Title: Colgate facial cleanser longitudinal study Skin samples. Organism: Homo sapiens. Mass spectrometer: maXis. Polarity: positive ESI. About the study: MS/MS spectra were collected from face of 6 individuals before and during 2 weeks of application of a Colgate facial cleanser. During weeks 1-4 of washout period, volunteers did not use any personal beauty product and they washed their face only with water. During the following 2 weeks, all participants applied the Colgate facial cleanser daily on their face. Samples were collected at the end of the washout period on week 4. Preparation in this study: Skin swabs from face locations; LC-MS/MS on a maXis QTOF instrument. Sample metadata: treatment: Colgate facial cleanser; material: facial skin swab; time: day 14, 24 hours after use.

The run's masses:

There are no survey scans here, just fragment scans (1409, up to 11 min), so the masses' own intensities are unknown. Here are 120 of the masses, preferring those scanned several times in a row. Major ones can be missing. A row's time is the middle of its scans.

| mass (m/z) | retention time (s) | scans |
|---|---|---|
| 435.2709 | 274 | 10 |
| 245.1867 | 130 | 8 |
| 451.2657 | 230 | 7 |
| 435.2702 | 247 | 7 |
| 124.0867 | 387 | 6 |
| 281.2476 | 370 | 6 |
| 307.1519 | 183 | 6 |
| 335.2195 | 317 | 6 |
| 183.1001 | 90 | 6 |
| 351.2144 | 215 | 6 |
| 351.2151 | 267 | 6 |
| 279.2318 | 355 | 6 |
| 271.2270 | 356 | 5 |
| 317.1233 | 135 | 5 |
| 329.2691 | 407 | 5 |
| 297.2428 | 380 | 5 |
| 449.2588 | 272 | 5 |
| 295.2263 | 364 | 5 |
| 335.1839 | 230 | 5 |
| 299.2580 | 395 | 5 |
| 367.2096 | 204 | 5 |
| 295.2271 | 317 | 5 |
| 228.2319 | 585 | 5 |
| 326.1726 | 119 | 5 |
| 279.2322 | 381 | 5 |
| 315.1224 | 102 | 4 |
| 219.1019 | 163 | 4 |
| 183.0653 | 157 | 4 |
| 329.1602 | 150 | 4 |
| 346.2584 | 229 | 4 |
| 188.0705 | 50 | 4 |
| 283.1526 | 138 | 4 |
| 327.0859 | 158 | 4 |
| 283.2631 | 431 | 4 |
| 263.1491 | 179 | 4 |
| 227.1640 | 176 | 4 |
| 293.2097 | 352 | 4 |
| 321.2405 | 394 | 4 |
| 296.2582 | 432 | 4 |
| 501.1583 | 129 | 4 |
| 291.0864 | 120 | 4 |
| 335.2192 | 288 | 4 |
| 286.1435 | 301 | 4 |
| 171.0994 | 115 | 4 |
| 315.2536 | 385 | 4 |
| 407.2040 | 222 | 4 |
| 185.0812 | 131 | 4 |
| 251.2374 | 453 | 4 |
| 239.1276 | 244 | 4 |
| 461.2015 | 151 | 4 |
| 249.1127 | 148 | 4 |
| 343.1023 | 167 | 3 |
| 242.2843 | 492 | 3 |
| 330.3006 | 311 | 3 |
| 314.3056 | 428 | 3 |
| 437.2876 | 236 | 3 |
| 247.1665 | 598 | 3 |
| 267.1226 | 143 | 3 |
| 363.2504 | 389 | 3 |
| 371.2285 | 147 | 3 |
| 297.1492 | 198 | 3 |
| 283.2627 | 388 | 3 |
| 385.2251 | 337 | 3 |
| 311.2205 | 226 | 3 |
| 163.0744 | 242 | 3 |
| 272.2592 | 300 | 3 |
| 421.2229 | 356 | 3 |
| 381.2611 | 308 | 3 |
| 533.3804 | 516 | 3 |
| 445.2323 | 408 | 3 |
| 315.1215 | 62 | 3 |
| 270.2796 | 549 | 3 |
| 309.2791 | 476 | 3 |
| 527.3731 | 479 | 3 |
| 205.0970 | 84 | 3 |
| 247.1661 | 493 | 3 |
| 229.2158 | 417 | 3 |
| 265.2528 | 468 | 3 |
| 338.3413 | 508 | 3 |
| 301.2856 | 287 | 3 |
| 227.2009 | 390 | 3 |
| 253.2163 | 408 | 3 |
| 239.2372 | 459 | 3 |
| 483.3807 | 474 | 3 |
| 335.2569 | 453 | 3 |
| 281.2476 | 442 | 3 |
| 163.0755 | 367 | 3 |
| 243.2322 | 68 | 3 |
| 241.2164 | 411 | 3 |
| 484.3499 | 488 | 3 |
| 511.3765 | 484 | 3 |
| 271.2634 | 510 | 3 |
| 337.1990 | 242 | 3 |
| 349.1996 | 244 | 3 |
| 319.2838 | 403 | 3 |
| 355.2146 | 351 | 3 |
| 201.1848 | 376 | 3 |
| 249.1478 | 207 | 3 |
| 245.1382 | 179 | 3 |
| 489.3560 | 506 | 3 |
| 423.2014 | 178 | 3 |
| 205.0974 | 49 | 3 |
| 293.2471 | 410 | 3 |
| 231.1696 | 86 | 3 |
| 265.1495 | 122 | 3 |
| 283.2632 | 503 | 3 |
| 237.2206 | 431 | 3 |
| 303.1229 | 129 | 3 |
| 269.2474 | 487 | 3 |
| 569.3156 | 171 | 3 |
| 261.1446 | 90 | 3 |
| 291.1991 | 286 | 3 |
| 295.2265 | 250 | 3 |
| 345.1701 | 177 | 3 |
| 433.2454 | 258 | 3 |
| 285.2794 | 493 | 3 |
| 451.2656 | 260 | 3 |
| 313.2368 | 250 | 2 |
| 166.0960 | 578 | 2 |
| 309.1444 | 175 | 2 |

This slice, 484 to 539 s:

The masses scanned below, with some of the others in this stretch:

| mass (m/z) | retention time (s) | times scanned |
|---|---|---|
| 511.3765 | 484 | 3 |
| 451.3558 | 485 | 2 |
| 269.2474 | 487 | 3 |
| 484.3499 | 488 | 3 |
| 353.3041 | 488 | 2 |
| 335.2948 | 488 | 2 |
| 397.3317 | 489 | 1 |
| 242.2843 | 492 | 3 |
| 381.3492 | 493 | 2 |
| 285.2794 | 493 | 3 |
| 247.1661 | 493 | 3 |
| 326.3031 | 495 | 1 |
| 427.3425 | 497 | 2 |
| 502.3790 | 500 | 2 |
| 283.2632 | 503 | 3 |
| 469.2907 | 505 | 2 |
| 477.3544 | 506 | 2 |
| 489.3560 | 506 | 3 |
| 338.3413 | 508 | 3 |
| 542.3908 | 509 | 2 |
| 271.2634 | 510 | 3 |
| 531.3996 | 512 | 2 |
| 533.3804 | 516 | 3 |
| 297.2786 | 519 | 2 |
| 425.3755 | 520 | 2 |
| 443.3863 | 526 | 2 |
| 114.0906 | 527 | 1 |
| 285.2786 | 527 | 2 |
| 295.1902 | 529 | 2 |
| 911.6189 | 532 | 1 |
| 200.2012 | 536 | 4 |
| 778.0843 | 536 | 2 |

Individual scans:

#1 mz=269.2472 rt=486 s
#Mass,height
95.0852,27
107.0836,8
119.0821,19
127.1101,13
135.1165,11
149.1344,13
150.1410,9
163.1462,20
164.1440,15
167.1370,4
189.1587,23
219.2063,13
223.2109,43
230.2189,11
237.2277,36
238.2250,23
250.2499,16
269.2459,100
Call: The ion is C17H33O2+. This scan alone may not settle the call. Much of the strong signal is not assigned to this ion.

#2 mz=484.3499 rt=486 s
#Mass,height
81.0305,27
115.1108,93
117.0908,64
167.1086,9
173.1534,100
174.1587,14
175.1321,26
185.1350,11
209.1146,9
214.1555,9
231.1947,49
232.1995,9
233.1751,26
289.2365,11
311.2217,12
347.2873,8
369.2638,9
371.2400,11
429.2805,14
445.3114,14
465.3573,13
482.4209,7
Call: Ion C23H50NO9+, likely [M+NH4]+ of C23H46O9; structure open. This scan alone may not settle the call. Estimated probability 0.71.
Peaks: 115.1108 C7H15O+ | 117.0908 C6H13O2+ | 173.1534 C10H21O2+ | 175.1321 C9H19O3+ | 231.1947 C13H27O3+ | 233.1751 C12H25O4+ | 289.2365 C16H33O4+ | 369.2638 C21H37O5+ | 371.2400 C20H35O6+

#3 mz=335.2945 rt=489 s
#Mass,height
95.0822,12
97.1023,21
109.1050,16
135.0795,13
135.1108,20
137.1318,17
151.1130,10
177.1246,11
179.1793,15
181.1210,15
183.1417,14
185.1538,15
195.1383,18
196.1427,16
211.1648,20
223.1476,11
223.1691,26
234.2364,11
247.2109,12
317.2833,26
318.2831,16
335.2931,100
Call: Ion C22H39O2+, likely [M+H]+ of C22H38O2; structure open.

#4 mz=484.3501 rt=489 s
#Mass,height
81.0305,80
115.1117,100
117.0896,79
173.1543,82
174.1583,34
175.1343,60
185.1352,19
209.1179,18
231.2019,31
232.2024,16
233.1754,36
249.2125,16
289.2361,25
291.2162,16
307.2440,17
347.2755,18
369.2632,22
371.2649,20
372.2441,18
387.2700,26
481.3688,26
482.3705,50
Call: Best ion formula, uncertain: C23H50NO9+. This scan alone may not settle the call.

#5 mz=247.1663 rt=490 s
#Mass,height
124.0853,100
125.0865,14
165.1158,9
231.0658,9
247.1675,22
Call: The ion is C12H19N6+. This scan alone may not settle the call. Much of the strong signal is not assigned to this ion.

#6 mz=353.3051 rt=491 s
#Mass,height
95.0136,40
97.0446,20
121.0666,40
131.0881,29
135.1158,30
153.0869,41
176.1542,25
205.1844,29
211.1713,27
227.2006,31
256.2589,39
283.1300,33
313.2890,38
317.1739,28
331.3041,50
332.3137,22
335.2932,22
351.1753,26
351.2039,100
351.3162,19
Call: Best ion formula, uncertain: C22H41O3+. This scan alone may not settle the call. Much of the strong signal is not assigned to this ion.

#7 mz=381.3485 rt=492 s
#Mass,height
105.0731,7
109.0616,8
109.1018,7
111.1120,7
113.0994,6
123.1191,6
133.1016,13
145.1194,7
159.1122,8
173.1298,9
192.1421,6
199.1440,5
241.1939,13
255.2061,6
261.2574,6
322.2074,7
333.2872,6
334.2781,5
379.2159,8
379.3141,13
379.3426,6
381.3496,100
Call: Best ion formula, uncertain: C28H45+. This scan alone may not settle the call.

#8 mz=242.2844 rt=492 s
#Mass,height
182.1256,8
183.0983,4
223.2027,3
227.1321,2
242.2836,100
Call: Best ion formula, uncertain: C16H36N+.

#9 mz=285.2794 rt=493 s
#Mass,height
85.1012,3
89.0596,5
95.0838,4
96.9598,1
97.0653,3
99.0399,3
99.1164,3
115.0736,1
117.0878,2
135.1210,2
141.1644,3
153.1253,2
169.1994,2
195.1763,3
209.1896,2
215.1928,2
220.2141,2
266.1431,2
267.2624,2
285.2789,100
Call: Ion C18H37O2+, likely [M+H]+ of C18H36O2; structure open.

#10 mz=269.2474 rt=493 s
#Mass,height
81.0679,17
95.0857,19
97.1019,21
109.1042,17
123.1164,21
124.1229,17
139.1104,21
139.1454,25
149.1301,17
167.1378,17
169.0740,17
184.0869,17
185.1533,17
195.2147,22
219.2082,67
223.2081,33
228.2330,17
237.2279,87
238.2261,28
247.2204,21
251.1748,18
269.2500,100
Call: Small ions: 123.1164 C9H15+, 97.1019 C7H13+, 95.0857 C7H11+.

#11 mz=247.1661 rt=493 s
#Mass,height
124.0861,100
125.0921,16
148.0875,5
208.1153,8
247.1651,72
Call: The ion is C12H19N6+. This scan alone may not settle the call. Estimated probability 0.95.
Peaks: 124.0861 C6H10N3+ | 148.0875 C8H10N3+ (C4H9N3 lost) | 247.1651 C12H19N6+ precursor

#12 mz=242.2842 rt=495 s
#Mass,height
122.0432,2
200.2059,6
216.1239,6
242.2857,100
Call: The ion is C16H36N+.

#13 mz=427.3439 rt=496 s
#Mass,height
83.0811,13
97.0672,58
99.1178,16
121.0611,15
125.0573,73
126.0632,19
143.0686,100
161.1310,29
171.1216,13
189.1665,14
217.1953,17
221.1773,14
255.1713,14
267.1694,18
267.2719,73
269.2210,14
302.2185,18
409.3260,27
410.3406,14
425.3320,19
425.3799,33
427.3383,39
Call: Best ion formula, uncertain: C25H47O5+. This scan alone may not settle the call. Much of the strong signal is not assigned to this ion.

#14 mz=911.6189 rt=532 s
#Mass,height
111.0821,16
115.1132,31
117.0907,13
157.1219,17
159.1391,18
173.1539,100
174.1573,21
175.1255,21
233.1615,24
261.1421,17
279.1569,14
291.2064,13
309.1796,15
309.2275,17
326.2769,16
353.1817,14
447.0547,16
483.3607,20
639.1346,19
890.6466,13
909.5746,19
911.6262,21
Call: Tentatively CC(O)COC(C)COC(C)COC(C)COC(C)COC(C)COC(C)COC(C)COC(C)COC(C)COC(C)COC(C)COC(C)COC(C)COC(C)CO (C45H92O16, [M+Na]+). Another ion of the same compound would help confirm this. Estimated probability 0.55.
Peaks: 117.0907 C6H13O2+ | 157.1219 C9H17O2+ | 159.1391 C9H19O2+ | 173.1539 C10H21O2+ | 309.2275 C15H33O6+ | 353.1817 C15H29O9+ | 911.6262 C45H92NaO16+ precursor

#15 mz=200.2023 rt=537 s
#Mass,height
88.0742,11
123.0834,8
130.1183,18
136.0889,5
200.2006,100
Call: The ion is C12H26NO+. This scan alone may not settle the call.

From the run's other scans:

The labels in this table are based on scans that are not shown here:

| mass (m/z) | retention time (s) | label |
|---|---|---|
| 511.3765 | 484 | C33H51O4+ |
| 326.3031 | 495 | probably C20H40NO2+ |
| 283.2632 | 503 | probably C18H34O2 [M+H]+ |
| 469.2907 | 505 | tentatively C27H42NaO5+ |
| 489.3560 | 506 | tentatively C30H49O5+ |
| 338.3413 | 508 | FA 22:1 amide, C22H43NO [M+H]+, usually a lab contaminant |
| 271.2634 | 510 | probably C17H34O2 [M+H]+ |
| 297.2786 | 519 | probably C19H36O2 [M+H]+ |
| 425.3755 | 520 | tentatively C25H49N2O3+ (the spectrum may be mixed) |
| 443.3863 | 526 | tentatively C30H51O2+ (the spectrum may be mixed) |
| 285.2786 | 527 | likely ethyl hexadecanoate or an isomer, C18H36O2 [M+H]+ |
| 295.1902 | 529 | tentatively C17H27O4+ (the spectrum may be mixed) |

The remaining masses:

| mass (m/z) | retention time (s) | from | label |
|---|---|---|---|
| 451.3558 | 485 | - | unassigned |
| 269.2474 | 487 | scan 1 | probably C17H33O2+ (the spectrum may be mixed) |
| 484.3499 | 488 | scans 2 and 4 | probably C23H46O9 [M+NH4]+ |
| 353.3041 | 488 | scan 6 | tentatively C22H41O3+ (the spectrum may be mixed) |
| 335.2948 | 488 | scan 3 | probably C22H38O2 [M+H]+ |
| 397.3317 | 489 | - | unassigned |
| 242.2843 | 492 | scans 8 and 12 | tentatively C16H36N+ |
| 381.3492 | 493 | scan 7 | tentatively C28H45+ |
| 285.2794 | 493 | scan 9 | probably C18H36O2 [M+H]+ |
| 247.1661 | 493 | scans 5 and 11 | probably C12H19N6+ (the spectrum may be mixed) |
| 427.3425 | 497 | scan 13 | tentatively C25H47O5+ (the spectrum may be mixed) |
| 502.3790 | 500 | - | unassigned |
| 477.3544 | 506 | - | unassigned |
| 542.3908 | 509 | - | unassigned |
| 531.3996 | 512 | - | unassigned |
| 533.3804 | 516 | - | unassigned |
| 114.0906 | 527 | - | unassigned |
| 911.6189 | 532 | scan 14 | tentatively CC(O)COC(C)COC(C)COC(C)COC(C)COC(C)COC(C)COC(C)COC(C)COC(C)COC(C)COC(C)COC(C)COC(C)COC(C)CO, C45H92O16 [M+Na]+, usually a lab contaminant |
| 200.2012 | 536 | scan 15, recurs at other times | probably C12H26NO+ (perhaps background, or a peak's tail) |
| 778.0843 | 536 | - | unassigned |